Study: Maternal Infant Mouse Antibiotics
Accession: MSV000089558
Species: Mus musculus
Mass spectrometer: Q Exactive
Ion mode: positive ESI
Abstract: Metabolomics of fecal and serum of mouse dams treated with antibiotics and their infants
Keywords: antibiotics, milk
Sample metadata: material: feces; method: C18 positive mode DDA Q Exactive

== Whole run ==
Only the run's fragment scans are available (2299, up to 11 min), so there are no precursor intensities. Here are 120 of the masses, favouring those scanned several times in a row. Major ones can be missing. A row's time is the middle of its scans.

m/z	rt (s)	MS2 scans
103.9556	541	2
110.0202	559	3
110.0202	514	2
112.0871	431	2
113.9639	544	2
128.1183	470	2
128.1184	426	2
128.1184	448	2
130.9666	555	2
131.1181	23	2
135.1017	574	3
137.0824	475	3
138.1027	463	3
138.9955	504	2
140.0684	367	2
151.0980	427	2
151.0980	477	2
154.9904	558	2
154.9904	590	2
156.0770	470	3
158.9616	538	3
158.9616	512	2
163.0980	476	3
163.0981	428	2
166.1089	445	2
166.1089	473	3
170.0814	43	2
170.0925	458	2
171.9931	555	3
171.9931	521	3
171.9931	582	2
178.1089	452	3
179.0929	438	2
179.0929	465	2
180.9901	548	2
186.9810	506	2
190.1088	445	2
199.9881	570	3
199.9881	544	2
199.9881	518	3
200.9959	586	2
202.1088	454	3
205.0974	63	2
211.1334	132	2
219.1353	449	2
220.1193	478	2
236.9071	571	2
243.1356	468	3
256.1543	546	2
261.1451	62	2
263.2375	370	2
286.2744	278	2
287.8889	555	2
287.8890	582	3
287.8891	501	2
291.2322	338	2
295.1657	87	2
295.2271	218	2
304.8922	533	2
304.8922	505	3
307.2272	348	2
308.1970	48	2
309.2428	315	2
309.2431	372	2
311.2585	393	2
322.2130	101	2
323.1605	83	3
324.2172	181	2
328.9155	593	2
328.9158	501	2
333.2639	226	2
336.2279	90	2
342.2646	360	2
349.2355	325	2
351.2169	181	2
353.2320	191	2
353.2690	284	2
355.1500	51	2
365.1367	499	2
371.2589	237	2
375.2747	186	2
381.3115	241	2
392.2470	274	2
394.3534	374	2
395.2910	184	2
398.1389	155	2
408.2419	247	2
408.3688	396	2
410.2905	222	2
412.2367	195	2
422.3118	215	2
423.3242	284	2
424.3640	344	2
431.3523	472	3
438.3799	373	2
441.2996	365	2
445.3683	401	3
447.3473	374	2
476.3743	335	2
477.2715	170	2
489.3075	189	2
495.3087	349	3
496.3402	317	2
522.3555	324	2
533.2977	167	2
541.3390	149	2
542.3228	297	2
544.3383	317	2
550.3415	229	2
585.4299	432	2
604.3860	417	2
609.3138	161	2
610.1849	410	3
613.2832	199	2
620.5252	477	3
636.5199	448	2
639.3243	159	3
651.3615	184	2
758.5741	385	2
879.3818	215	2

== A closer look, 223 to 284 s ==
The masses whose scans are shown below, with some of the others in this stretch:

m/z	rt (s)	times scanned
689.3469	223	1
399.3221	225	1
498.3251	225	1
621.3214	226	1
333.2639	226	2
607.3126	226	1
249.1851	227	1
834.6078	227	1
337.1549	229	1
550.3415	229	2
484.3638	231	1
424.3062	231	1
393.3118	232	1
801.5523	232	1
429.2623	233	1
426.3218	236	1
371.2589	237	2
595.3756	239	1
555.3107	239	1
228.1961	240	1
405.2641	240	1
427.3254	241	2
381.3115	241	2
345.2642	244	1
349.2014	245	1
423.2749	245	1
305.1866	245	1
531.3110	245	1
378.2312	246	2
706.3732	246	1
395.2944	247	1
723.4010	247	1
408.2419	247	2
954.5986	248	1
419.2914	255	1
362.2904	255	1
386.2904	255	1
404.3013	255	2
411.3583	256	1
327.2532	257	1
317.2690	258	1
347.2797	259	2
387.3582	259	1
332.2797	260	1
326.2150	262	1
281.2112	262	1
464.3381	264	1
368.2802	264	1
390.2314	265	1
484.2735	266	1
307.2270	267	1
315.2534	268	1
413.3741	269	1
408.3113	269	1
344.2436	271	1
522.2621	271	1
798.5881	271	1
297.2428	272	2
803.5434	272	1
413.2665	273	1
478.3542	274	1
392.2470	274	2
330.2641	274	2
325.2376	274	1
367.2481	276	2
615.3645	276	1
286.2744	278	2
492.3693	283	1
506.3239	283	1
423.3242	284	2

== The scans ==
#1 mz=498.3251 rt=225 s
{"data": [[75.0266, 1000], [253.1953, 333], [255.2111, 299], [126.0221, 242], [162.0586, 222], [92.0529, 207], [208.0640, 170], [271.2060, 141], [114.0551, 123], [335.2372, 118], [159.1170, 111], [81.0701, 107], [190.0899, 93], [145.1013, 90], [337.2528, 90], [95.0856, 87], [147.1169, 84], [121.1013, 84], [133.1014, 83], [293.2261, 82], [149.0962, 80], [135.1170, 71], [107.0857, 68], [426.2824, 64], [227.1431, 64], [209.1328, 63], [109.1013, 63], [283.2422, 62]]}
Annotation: The ion is C27H48NO5S+. Class: Steroids and steroid derivatives. A better scan would help confirm this.
Peaks: m/z 426.2824 C27H40NOS+; m/z 337.2528 C24H33O+; m/z 335.2372 C24H31O+; m/z 283.2422 C21H31+; m/z 271.2060 C19H27O+; m/z 255.2111 C19H27+; m/z 253.1953 C19H25+; m/z 227.1431 C16H19O+; m/z 209.1328 C16H17+; m/z 208.0640 C7H14NO4S+; m/z 190.0899 C8H16NO2S+; m/z 162.0586 C6H12NO2S+; m/z 159.1170 C12H15+; m/z 149.0962 C10H13O+; m/z 147.1169 C11H15+; m/z 145.1013 C11H13+; m/z 135.1170 C10H15+; m/z 133.1014 C10H13+; m/z 126.0221 C2H8NO3S+; m/z 114.0551 C5H8NO2+; m/z 109.1013 C8H13+; m/z 107.0857 C8H11+; m/z 95.0856 C7H11+; m/z 92.0529 C3H10NS+; m/z 81.0701 C6H9+; m/z 75.0266 C3H7S+

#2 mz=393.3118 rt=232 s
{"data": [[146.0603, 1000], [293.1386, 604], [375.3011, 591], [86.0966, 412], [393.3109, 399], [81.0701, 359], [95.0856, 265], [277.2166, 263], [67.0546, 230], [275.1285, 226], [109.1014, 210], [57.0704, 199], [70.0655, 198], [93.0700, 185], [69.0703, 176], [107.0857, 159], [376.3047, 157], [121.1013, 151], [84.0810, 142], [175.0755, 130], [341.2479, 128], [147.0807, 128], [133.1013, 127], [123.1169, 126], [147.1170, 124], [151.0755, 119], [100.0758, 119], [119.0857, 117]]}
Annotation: Losses from the precursor: H2O to 375.3011. Low-mass fragments fit 147.1170 C11H15+, 133.1013 C10H13+, 123.1169 C9H15+, 119.0857 C9H11+, 109.1014 C8H13+, 107.0857 C8H11+, 100.0758 C5H10NO+, 95.0856 C7H11+, 93.0700 C7H9+, 86.0966 C5H12N+, 84.0810 C5H10N+, 81.0701 C6H9+, 70.0655 C4H8N+, 69.0703 C5H9+, 67.0546 C5H7+, 57.0704 C4H9+. Commonly read as 86.0966 (leucine or isoleucine immonium), 70.0655 (proline immonium), though other structures fit.

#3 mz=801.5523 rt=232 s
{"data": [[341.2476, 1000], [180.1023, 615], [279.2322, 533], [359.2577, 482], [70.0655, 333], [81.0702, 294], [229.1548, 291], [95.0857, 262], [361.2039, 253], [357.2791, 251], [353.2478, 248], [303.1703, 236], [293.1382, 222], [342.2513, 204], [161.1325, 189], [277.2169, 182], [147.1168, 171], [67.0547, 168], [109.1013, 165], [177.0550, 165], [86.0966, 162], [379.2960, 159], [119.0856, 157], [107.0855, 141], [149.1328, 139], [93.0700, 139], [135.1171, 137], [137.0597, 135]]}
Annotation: Low-mass fragments fit 161.1325 C12H17+, 149.1328 C11H17+, 147.1168 C11H15+, 135.1171 C10H15+, 119.0856 C9H11+, 109.1013 C8H13+, 107.0855 C8H11+, 95.0857 C7H11+, 93.0700 C7H9+, 86.0966 C5H12N+, 81.0702 C6H9+, 70.0655 C4H8N+, 67.0547 C5H7+. Commonly read as 86.0966 (leucine or isoleucine immonium), 70.0655 (proline immonium), though other structures fit.

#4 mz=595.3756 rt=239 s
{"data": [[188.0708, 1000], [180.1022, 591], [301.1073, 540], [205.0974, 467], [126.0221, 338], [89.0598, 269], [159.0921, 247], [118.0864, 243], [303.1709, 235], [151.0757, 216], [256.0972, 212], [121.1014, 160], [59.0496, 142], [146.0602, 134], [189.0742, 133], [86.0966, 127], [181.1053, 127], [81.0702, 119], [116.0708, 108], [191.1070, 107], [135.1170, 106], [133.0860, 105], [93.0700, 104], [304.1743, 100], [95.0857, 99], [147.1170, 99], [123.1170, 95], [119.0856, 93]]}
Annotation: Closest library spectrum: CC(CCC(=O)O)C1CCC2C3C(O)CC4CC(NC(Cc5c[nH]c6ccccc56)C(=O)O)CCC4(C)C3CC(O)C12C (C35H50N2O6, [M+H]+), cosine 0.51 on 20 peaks; too weak to name it. Low-mass fragments fit 159.0921 C10H11N2+, 151.0757 C9H11O2+, 147.1170 C11H15+, 135.1170 C10H15+, 133.0860 C6H13O3+, 123.1170 C9H15+, 119.0856 C9H11+, 118.0864 C5H12NO2+, 116.0708 C5H10NO2+, 95.0857 C7H11+, 93.0700 C7H9+, 89.0598 C4H9O2+, 86.0966 C5H12N+, 81.0702 C6H9+, 59.0496 C3H7O+. Commonly read as 159.0921 (tryptophan immonium), 89.0598 (polyethylene glycol unit), though other structures fit.

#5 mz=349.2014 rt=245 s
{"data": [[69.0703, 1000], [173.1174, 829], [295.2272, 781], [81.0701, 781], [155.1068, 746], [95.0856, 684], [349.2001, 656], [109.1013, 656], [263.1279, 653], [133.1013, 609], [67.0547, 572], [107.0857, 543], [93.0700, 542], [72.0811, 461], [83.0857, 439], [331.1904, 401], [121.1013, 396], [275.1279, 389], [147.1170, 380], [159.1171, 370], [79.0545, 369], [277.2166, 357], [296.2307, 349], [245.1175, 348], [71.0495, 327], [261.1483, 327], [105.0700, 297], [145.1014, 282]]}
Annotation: C20H29O5+; most likely C20H28O5 as [M+H]+. No structure assigned.
Peaks: m/z 349.2001 precursor; m/z 331.1904 C20H27O4+; m/z 277.2166 C18H29O2+; m/z 275.1279 C16H19O4+; m/z 263.1279 C15H19O4+; m/z 261.1483 C16H21O3+; m/z 245.1175 C15H17O3+; m/z 173.1174 C9H17O3+; m/z 159.1171 C12H15+; m/z 155.1068 C9H15O2+; m/z 147.1170 C11H15+; m/z 145.1014 C11H13+; m/z 133.1013 C10H13+; m/z 109.1013 C8H13+; m/z 107.0857 C8H11+; m/z 105.0700 C8H9+; m/z 95.0856 C7H11+; m/z 93.0700 C7H9+; m/z 83.0857 C6H11+; m/z 81.0701 C6H9+; m/z 79.0545 C6H7+; m/z 71.0495 C4H7O+; m/z 69.0703 C5H9+; m/z 67.0547 C5H7+
Candidates for C20H28O5 [M+H]+, with the chance of each: Isocohumulone, CC(C)=CCC(=O)C1(O)C(O)=C(C(=O)C(C)C)C(=O)C1CC=C(C)C, p=0.11; not listed, p=0.89

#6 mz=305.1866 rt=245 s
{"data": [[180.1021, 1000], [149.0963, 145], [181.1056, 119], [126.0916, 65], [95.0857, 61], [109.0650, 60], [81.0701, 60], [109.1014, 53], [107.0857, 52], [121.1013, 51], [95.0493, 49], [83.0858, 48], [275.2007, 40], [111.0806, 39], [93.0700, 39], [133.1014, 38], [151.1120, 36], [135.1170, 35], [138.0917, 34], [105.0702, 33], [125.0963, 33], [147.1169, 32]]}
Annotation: Formula candidates: C17H25N2O3+, score 0.30. Low-mass fragments fit 149.0963 C10H13O+, 126.0916 C7H12NO+, 109.1014 C8H13+, 109.0650 C7H9O+, 107.0857 C8H11+, 95.0857 C7H11+, 81.0701 C6H9+.

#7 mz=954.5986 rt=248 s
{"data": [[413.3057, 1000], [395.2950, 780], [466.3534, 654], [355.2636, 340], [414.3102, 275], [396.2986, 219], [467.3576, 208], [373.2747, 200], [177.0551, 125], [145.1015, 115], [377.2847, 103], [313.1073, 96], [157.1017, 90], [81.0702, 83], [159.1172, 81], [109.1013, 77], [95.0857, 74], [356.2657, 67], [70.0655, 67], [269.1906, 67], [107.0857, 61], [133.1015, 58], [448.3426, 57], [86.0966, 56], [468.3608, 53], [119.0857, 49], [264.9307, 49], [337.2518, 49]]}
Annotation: Low-mass fragments fit 159.1172 C12H15+, 157.1017 C12H13+, 145.1015 C11H13+, 133.1015 C10H13+, 109.1013 C8H13+, 107.0857 C8H11+, 95.0857 C7H11+, 86.0966 C5H12N+, 81.0702 C6H9+, 70.0655 C4H8N+.

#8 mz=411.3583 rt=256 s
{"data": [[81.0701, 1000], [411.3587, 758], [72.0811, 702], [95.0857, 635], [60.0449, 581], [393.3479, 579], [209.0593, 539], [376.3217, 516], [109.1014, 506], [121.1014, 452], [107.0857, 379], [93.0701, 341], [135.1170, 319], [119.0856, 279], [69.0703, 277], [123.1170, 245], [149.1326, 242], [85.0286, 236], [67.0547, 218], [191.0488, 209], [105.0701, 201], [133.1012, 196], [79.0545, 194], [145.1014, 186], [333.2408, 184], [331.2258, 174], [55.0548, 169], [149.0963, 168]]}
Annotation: Tentative composition C24H47N2O3+.
Peaks: m/z 411.3587 precursor; m/z 393.3479 C24H45N2O2+; m/z 376.3217 C24H42NO2+; m/z 149.1326 C11H17+; m/z 149.0963 C10H13O+; m/z 145.1014 C11H13+; m/z 135.1170 C10H15+; m/z 133.1012 C10H13+; m/z 123.1170 C9H15+; m/z 119.0856 C9H11+; m/z 109.1014 C8H13+; m/z 107.0857 C8H11+; m/z 105.0701 C8H9+; m/z 95.0857 C7H11+; m/z 93.0701 C7H9+; m/z 85.0286 C4H5O2+; m/z 81.0701 C6H9+; m/z 79.0545 C6H7+; m/z 72.0811 C4H10N+; m/z 69.0703 C5H9+; m/z 67.0547 C5H7+; m/z 60.0449 C2H6NO+; m/z 55.0548 C4H7+

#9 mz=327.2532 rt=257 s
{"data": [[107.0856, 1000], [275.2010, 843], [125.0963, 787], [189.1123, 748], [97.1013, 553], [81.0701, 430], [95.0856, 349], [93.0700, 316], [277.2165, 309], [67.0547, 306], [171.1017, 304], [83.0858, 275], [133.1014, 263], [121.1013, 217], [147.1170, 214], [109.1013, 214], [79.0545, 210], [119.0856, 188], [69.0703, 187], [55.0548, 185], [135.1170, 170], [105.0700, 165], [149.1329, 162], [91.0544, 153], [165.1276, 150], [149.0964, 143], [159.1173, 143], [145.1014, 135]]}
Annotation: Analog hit: FA 18:2;O3 | [M+H-H2O]+ | delta +16.0313 | +CH4. That gives C19H35O4+. Treat the relationship as a lead only.
Peaks: m/z 275.2010 C18H27O2+; m/z 165.1276 C11H17O+; m/z 159.1173 C12H15+; m/z 149.1329 C11H17+; m/z 149.0964 C10H13O+; m/z 147.1170 C11H15+; m/z 145.1014 C11H13+; m/z 135.1170 C10H15+; m/z 133.1014 C10H13+; m/z 125.0963 C8H13O+; m/z 119.0856 C9H11+; m/z 109.1013 C8H13+; m/z 107.0856 C8H11+; m/z 105.0700 C8H9+; m/z 97.1013 C7H13+; m/z 95.0856 C7H11+; m/z 93.0700 C7H9+; m/z 91.0544 C7H7+; m/z 83.0858 C6H11+; m/z 81.0701 C6H9+; m/z 79.0545 C6H7+; m/z 69.0703 C5H9+; m/z 67.0547 C5H7+; m/z 55.0548 C4H7+

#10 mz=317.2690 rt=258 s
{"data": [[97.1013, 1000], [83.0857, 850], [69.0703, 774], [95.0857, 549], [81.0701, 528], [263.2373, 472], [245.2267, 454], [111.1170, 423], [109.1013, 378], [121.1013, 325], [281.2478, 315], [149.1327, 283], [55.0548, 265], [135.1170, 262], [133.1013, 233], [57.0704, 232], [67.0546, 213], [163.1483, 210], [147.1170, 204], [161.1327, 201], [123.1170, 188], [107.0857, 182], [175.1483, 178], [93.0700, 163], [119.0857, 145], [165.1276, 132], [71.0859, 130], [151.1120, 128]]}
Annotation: Level 3: related to the [M+H]+ ion of 8-hydroxy-8-(3-octyloxiran-2-yl)octanoic acid, CCCCCCCCC1OC1C(O)CCCCCCC(=O)O, with +H2 (+2.0157 Da). Formula C18H36O4, [M+H]+. The formula is firmer than the structure.
Peaks: m/z 281.2478 C18H33O2+; m/z 263.2373 C18H31O+; m/z 245.2267 C18H29+; m/z 165.1276 C11H17O+; m/z 163.1483 C12H19+; m/z 161.1327 C12H17+; m/z 151.1120 C10H15O+; m/z 149.1327 C11H17+; m/z 147.1170 C11H15+; m/z 135.1170 C10H15+; m/z 133.1013 C10H13+; m/z 123.1170 C9H15+; m/z 119.0857 C9H11+; m/z 111.1170 C8H15+; m/z 109.1013 C8H13+; m/z 107.0857 C8H11+; m/z 97.1013 C7H13+; m/z 95.0857 C7H11+; m/z 93.0700 C7H9+; m/z 83.0857 C6H11+; m/z 81.0701 C6H9+

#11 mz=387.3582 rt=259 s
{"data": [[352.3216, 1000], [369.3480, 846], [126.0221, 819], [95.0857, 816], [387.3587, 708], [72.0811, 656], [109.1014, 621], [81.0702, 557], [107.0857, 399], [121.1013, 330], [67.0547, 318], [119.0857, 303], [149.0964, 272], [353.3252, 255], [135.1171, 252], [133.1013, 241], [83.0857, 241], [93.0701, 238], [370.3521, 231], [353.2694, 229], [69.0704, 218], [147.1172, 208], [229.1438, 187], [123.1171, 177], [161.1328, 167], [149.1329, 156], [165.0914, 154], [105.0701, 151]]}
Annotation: C22H47N2O3+; most likely C22H46N2O3 as [M+H]+. No structure assigned.
Peaks: m/z 387.3587 precursor; m/z 369.3480 C22H45N2O2+; m/z 352.3216 C22H42NO2+; m/z 165.0914 C10H13O2+; m/z 161.1328 C12H17+; m/z 149.1329 C11H17+; m/z 149.0964 C10H13O+; m/z 147.1172 C11H15+; m/z 135.1171 C10H15+; m/z 133.1013 C10H13+; m/z 123.1171 C9H15+; m/z 119.0857 C9H11+; m/z 109.1014 C8H13+; m/z 107.0857 C8H11+; m/z 105.0701 C8H9+; m/z 95.0857 C7H11+; m/z 93.0701 C7H9+; m/z 83.0857 C6H11+; m/z 81.0702 C6H9+; m/z 72.0811 C4H10N+; m/z 69.0704 C5H9+; m/z 67.0547 C5H7+

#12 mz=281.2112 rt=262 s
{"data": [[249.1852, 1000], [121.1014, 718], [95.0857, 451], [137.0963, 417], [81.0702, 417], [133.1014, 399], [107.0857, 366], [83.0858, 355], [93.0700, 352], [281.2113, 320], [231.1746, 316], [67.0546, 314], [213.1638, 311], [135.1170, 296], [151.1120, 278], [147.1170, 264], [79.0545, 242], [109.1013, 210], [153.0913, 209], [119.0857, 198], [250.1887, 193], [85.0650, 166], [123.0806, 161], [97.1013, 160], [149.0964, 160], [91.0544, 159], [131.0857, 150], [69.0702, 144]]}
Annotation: The ion is C17H29O3+.
Peaks: m/z 281.2113 precursor; m/z 249.1852 C16H25O2+; m/z 231.1746 C16H23O+; m/z 213.1638 C16H21+; m/z 153.0913 C9H13O2+; m/z 151.1120 C10H15O+; m/z 149.0964 C10H13O+; m/z 147.1170 C11H15+; m/z 137.0963 C9H13O+; m/z 135.1170 C10H15+; m/z 133.1014 C10H13+; m/z 131.0857 C10H11+; m/z 123.0806 C8H11O+; m/z 119.0857 C9H11+; m/z 109.1013 C8H13+; m/z 107.0857 C8H11+; m/z 97.1013 C7H13+; m/z 95.0857 C7H11+; m/z 93.0700 C7H9+; m/z 91.0544 C7H7+; m/z 85.0650 C5H9O+; m/z 83.0858 C6H11+; m/z 81.0702 C6H9+; m/z 79.0545 C6H7+; m/z 69.0702 C5H9+; m/z 67.0546 C5H7+

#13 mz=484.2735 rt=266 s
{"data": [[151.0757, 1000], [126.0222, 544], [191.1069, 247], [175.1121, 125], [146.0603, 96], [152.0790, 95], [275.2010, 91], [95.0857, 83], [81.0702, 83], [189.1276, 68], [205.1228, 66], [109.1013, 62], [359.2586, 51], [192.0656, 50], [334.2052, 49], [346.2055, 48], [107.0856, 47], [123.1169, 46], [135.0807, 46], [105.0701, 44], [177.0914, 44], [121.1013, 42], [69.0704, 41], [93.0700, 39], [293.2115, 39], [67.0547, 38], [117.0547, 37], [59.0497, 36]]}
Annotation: C25H42NO6S+; most likely C25H41NO6S as [M+H]+. No structure assigned. Class: Prenol lipids.
Peaks: m/z 359.2586 C23H35O3+; m/z 346.2055 C17H32NO4S+; m/z 334.2052 C16H32NO4S+; m/z 275.2010 C18H27O2+; m/z 205.1228 C13H17O2+; m/z 192.0656 C10H10NO3+; m/z 191.1069 C12H15O2+; m/z 189.1276 C13H17O+; m/z 177.0914 C11H13O2+; m/z 175.1121 C12H15O+; m/z 151.0757 C9H11O2+; m/z 146.0603 C9H8NO+; m/z 135.0807 C9H11O+; m/z 126.0222 C2H8NO3S+; m/z 123.1169 C9H15+; m/z 109.1013 C8H13+; m/z 107.0856 C8H11+; m/z 105.0701 C8H9+; m/z 95.0857 C7H11+; m/z 81.0702 C6H9+; m/z 69.0704 C5H9+
Candidates for C25H41NO6S [M+H]+, with the chance of each: Cc1c(O)cc2c(c1C)OC(C)(CCCC(C)CCCC(C)C(=O)NCCS(=O)(=O)O)CC2 (in silico), p=0.20; not listed, p=0.80

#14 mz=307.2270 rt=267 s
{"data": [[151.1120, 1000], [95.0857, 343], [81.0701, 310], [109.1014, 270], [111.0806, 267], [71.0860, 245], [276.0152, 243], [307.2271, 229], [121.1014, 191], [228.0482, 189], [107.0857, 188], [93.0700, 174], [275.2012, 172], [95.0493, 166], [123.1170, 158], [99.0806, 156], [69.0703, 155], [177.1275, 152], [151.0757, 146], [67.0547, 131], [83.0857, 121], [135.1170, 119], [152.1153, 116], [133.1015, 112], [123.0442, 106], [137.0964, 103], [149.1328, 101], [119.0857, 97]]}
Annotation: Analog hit: FA 18:3;O | [M+H]+ | delta +12.0000 | +C. Formula C19H30O3, [M+H]+. The link is tentative.
Peaks: m/z 307.2271 precursor; m/z 177.1275 C12H17O+; m/z 151.1120 C10H15O+; m/z 149.1328 C11H17+; m/z 137.0964 C9H13O+; m/z 135.1170 C10H15+; m/z 133.1015 C10H13+; m/z 123.1170 C9H15+; m/z 119.0857 C9H11+; m/z 111.0806 C7H11O+; m/z 109.1014 C8H13+; m/z 107.0857 C8H11+; m/z 99.0806 C6H11O+; m/z 95.0857 C7H11+; m/z 95.0493 C6H7O+; m/z 93.0700 C7H9+; m/z 83.0857 C6H11+; m/z 81.0701 C6H9+; m/z 71.0860 C5H11+; m/z 69.0703 C5H9+; m/z 67.0547 C5H7+

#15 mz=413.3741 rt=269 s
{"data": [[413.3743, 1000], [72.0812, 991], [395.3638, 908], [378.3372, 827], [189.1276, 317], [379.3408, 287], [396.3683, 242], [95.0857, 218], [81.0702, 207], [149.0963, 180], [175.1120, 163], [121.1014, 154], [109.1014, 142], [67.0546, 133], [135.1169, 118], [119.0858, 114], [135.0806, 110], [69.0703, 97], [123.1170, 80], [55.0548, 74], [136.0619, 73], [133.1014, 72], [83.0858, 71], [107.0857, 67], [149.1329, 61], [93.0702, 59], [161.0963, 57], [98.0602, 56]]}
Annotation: C24H49N2O3+; most likely C24H48N2O3 as [M+H]+. No structure assigned.
Peaks: m/z 413.3743 precursor; m/z 395.3638 C24H47N2O2+; m/z 378.3372 C24H44NO2+; m/z 189.1276 C13H17O+; m/z 175.1120 C12H15O+; m/z 161.0963 C11H13O+; m/z 149.1329 C11H17+; m/z 149.0963 C10H13O+; m/z 135.1169 C10H15+; m/z 135.0806 C9H11O+; m/z 133.1014 C10H13+; m/z 123.1170 C9H15+; m/z 119.0858 C9H11+; m/z 109.1014 C8H13+; m/z 107.0857 C8H11+; m/z 98.0602 C5H8NO+; m/z 95.0857 C7H11+; m/z 93.0702 C7H9+; m/z 83.0858 C6H11+; m/z 81.0702 C6H9+; m/z 72.0812 C4H10N+; m/z 69.0703 C5H9+; m/z 67.0546 C5H7+; m/z 55.0548 C4H7+

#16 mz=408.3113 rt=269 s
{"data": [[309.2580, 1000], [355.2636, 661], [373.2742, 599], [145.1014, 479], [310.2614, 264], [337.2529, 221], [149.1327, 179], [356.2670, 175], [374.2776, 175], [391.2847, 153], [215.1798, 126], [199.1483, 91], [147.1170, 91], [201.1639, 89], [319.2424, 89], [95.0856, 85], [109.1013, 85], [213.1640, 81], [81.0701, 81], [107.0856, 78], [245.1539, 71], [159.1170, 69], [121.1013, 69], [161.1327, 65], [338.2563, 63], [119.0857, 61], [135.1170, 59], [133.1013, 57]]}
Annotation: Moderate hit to 12-Ketolithocholic acid, C12(C)CCC(O)CC1CCC1C2CC(=O)C2(C)C(C(C)CCC(=O)O)CCC12; C24H38O4 as [M+NH4]+. The formula is firmer than the structure. Belongs to Lipids and lipid-like molecules > Steroids and steroid derivatives.
Peaks: m/z 391.2847 C24H39O4+; m/z 373.2742 C24H37O3+; m/z 355.2636 C24H35O2+; m/z 337.2529 C24H33O+; m/z 309.2580 C23H33+; m/z 215.1798 C16H23+; m/z 213.1640 C16H21+; m/z 201.1639 C15H21+; m/z 199.1483 C15H19+; m/z 161.1327 C12H17+; m/z 159.1170 C12H15+; m/z 149.1327 C11H17+; m/z 147.1170 C11H15+; m/z 145.1014 C11H13+; m/z 135.1170 C10H15+; m/z 133.1013 C10H13+; m/z 119.0857 C9H11+; m/z 109.1013 C8H13+; m/z 107.0856 C8H11+; m/z 95.0856 C7H11+; m/z 81.0701 C6H9+

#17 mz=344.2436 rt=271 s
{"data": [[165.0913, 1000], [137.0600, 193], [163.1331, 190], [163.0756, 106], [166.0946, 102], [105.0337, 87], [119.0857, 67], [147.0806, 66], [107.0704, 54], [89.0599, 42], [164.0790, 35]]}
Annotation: C18H34NO5+; most likely C18H30O5 as [M+NH4]+. No structure assigned.
Peaks: m/z 165.0913 C10H13O2+; m/z 163.1331 C8H19O3+; m/z 163.0756 C10H11O2+; m/z 147.0806 C10H11O+; m/z 137.0600 C8H9O2+; m/z 119.0857 C9H11+; m/z 107.0704 C4H11O3+; m/z 105.0337 C7H5O+

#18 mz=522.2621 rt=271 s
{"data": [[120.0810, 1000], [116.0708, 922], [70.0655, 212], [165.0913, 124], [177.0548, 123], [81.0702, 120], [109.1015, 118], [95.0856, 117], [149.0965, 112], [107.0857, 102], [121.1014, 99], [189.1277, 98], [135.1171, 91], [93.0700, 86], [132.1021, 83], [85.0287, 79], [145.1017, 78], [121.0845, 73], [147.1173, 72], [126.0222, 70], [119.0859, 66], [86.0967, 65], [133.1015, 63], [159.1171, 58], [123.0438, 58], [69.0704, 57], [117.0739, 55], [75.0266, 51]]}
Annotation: Low-mass fragments fit 159.1171 C12H15+, 149.0965 C10H13O+, 147.1173 C11H15+, 145.1017 C11H13+, 135.1171 C10H15+, 133.1015 C10H13+, 132.1021 C6H14NO2+, 123.0438 C7H7O2+, 120.0810 C8H10N+, 119.0859 C9H11+, 116.0708 C5H10NO2+, 109.1015 C8H13+, 107.0857 C8H11+, 95.0856 C7H11+, 93.0700 C7H9+, 86.0967 C5H12N+, 85.0287 C4H5O2+, 81.0702 C6H9+, 70.0655 C4H8N+, 69.0704 C5H9+. Commonly read as 120.0810 (phenylalanine immonium), 70.0655 (proline immonium), though other structures fit.

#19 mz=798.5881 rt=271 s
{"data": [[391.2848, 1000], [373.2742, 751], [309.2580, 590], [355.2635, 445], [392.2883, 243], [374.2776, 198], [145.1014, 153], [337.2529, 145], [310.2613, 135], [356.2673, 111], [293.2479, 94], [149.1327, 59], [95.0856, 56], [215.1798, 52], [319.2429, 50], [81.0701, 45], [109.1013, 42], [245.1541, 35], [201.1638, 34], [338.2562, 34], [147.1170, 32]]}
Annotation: Appears at about the same time as scan 16, and together they fit one molecule, C24H38O4, as [M+NH4]+ there and [2M+NH4]+ here. [2M+NH4]+ of C24H38O4; probably 12-Ketolithocholic acid, CC(CCC(=O)O)C1CCC2C3CCC4CC(O)CCC4(C)C3CC(=O)C12C or a near isomer. Class: Steroids and steroid derivatives. This ion alone may not settle the call.
Peaks: m/z 391.2848 C24H39O4+; m/z 373.2742 C24H37O3+; m/z 355.2635 C24H35O2+; m/z 337.2529 C24H33O+; m/z 319.2429 C24H31+; m/z 309.2580 C23H33+; m/z 293.2479 C19H33O2+; m/z 215.1798 C16H23+; m/z 149.1327 C11H17+; m/z 145.1014 C11H13+; m/z 109.1013 C8H13+; m/z 95.0856 C7H11+; m/z 81.0701 C6H9+

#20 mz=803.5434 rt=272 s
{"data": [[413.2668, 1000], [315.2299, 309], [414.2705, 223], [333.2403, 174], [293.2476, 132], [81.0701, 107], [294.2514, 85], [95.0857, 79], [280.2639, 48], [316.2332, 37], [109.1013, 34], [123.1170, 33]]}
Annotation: Elutes with scan 19, and together they fit one molecule, C24H38O4, as [2M+NH4]+ there and [2M+Na]+ here. So this ion is probably C48H76NaO8+.
Peaks: m/z 413.2668 C24H38NaO4+; m/z 333.2403 C19H34NaO3+; m/z 315.2299 C19H32NaO2+; m/z 293.2476 C19H33O2+; m/z 95.0857 C7H11+; m/z 81.0701 C6H9+

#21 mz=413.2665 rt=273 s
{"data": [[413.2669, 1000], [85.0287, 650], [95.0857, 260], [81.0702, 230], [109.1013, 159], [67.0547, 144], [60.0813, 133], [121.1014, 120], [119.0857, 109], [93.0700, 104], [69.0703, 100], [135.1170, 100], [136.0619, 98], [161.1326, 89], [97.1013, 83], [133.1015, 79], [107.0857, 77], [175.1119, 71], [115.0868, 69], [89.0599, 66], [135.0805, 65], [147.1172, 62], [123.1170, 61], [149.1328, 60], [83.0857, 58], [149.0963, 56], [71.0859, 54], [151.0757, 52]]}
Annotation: Elutes with scan 16, and the two masses fit one molecule, C24H38O4, as [M+NH4]+ there and [M+Na]+ here. That would make the ion C24H38NaO4+.
Peaks: m/z 413.2669 precursor; m/z 175.1119 C12H15O+; m/z 161.1326 C12H17+; m/z 151.0757 C9H11O2+; m/z 149.1328 C11H17+; m/z 149.0963 C10H13O+; m/z 147.1172 C11H15+; m/z 135.1170 C10H15+; m/z 135.0805 C9H11O+; m/z 133.1015 C10H13+; m/z 123.1170 C9H15+; m/z 119.0857 C9H11+; m/z 109.1013 C8H13+; m/z 107.0857 C8H11+; m/z 97.1013 C7H13+; m/z 95.0857 C7H11+; m/z 93.0700 C7H9+; m/z 85.0287 C4H5O2+; m/z 83.0857 C6H11+; m/z 81.0702 C6H9+; m/z 71.0859 C5H11+; m/z 69.0703 C5H9+; m/z 67.0547 C5H7+

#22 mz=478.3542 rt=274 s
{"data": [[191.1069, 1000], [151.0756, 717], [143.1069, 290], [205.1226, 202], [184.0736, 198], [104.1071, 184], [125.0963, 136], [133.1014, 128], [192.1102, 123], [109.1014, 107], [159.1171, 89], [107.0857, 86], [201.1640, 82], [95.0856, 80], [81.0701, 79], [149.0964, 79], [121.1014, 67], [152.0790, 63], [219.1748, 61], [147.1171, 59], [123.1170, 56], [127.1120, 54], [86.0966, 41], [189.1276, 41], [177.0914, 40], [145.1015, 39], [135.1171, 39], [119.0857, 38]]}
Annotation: C28H48NO5+; most likely C28H44O5 as [M+NH4]+. No structure assigned. Class: Prenol lipids.
Peaks: m/z 219.1748 C15H23O+; m/z 205.1226 C13H17O2+; m/z 201.1640 C15H21+; m/z 191.1069 C12H15O2+; m/z 189.1276 C13H17O+; m/z 177.0914 C11H13O2+; m/z 159.1171 C12H15+; m/z 151.0756 C9H11O2+; m/z 149.0964 C10H13O+; m/z 147.1171 C11H15+; m/z 143.1069 C8H15O2+; m/z 133.1014 C10H13+; m/z 127.1120 C8H15O+; m/z 125.0963 C8H13O+; m/z 123.1170 C9H15+; m/z 109.1014 C8H13+; m/z 107.0857 C8H11+; m/z 95.0856 C7H11+; m/z 81.0701 C6H9+

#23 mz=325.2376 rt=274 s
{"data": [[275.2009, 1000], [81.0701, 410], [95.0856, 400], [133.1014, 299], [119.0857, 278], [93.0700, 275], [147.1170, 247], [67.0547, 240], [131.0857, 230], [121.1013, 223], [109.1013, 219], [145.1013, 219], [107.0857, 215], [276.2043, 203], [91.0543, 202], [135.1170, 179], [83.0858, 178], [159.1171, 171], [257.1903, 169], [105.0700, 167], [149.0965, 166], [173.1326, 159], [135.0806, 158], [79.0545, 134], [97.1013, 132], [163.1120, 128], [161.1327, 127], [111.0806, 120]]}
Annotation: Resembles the [M+H-H2O]+ spectrum of FA 18:2;O3 (m/z 311.2217); the precursor differs by +CH2. Ion formula C19H33O4+. Suggests one more CH2 (methylated form or homolog). The formula is firmer than the structure.
Peaks: m/z 275.2009 C18H27O2+; m/z 257.1903 C18H25O+; m/z 173.1326 C13H17+; m/z 163.1120 C11H15O+; m/z 161.1327 C12H17+; m/z 159.1171 C12H15+; m/z 149.0965 C10H13O+; m/z 147.1170 C11H15+; m/z 145.1013 C11H13+; m/z 135.1170 C10H15+; m/z 135.0806 C9H11O+; m/z 133.1014 C10H13+; m/z 131.0857 C10H11+; m/z 119.0857 C9H11+; m/z 111.0806 C7H11O+; m/z 109.1013 C8H13+; m/z 107.0857 C8H11+; m/z 105.0700 C8H9+; m/z 97.1013 C7H13+; m/z 95.0856 C7H11+; m/z 93.0700 C7H9+; m/z 91.0543 C7H7+; m/z 83.0858 C6H11+; m/z 81.0701 C6H9+; m/z 79.0545 C6H7+; m/z 67.0547 C5H7+

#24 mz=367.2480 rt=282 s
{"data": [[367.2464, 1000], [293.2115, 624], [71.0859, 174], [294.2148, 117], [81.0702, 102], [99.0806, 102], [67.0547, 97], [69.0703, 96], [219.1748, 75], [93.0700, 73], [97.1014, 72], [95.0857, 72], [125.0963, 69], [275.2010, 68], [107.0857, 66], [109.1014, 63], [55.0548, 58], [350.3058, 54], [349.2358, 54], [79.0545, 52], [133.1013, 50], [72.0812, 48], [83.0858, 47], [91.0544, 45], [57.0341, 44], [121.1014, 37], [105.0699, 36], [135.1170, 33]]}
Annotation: The ion is C21H35O5+.
Peaks: m/z 367.2464 precursor; m/z 293.2115 C18H29O3+; m/z 275.2010 C18H27O2+; m/z 219.1748 C15H23O+; m/z 135.1170 C10H15+; m/z 133.1013 C10H13+; m/z 125.0963 C8H13O+; m/z 109.1014 C8H13+; m/z 107.0857 C8H11+; m/z 105.0699 C8H9+; m/z 99.0806 C6H11O+; m/z 97.1014 C7H13+; m/z 95.0857 C7H11+; m/z 93.0700 C7H9+; m/z 91.0544 C7H7+; m/z 83.0858 C6H11+; m/z 81.0702 C6H9+; m/z 79.0545 C6H7+; m/z 71.0859 C5H11+; m/z 69.0703 C5H9+; m/z 67.0547 C5H7+; m/z 57.0341 C3H5O+; m/z 55.0548 C4H7+

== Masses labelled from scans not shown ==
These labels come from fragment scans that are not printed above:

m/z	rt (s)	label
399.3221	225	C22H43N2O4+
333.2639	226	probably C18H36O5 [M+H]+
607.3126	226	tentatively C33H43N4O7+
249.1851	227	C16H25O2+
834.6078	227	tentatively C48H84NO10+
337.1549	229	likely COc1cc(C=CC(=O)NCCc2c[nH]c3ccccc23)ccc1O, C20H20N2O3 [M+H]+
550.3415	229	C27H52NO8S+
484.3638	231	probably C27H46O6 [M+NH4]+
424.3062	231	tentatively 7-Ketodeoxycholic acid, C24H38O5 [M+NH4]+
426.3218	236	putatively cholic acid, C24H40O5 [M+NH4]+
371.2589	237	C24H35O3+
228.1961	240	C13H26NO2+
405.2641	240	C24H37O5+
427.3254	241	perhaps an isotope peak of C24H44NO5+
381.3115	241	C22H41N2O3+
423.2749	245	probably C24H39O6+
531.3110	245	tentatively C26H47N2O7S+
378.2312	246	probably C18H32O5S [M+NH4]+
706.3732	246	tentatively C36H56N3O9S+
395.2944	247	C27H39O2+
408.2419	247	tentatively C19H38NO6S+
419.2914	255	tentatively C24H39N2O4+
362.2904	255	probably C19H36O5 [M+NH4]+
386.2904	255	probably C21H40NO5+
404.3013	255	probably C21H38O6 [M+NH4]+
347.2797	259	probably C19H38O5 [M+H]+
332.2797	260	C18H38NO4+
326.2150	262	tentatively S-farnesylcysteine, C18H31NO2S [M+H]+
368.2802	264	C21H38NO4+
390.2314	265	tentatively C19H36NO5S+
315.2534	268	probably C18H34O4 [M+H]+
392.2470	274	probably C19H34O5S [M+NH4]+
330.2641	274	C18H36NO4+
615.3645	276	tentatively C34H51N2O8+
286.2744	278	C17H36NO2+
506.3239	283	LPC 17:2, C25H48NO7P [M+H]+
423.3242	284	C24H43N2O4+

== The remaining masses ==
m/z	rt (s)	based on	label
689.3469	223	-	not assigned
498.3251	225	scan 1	probably C27H48NO5S+
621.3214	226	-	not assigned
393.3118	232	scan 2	not assigned
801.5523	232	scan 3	not assigned
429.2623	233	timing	probably [M+Na]+ of the molecule that gives 424.3062 (tentatively 7-Ketodeoxycholic acid)
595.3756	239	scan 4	not assigned
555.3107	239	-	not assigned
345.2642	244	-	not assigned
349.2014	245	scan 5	probably C20H28O5 [M+H]+
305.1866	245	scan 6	not assigned
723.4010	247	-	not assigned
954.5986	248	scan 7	not assigned
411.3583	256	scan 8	tentatively C24H47N2O3+
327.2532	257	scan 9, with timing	probably [M+H-H2O]+ of the molecule that gives 362.2904 (C19H36O5)
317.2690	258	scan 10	probably C18H36O4 [M+H]+
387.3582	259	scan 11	probably C22H46N2O3 [M+H]+
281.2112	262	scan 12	C17H29O3+
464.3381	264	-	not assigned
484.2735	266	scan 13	probably C25H41NO6S [M+H]+
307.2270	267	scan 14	probably C19H30O3 [M+H]+
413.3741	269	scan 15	probably C24H48N2O3 [M+H]+
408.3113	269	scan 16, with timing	probably [M+NH4]+ of the molecule that gives 798.5881 (likely 12-Ketolithocholic acid or an isomer)
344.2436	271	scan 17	probably C18H30O5 [M+NH4]+
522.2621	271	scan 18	not assigned
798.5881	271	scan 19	likely 12-Ketolithocholic acid or an isomer, C24H38O4 [2M+NH4]+
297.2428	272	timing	probably [M+H-H2O]+ of the molecule that gives 315.2534 (C18H34O4)
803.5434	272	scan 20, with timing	probably [2M+Na]+ of the molecule that gives 798.5881 (likely 12-Ketolithocholic acid or an isomer)
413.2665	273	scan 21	C24H38NaO4+
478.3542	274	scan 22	probably C28H44O5 [M+NH4]+
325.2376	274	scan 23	C19H33O4+
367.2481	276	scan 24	C21H35O5+
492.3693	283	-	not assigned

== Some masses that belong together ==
- At 231 s, 2 masses probably come from one molecule, tentatively 7-Ketodeoxycholic acid (C24H38O5): 424.3062 [M+NH4]+ and 429.2623 [M+Na]+.
- At 255 s, 2 masses probably come from one molecule, C19H36O5: 362.2904 [M+NH4]+ and 327.2532 [M+H-H2O]+.
- At 268 s, 2 masses probably come from one molecule, C18H34O4: 315.2534 [M+H]+ and 297.2428 [M+H-H2O]+.
- At 271 s, 3 masses probably come from one molecule, likely 12-Ketolithocholic acid or an isomer (C24H38O4): 798.5881 [2M+NH4]+, 408.3113 [M+NH4]+ and 803.5434 [2M+Na]+.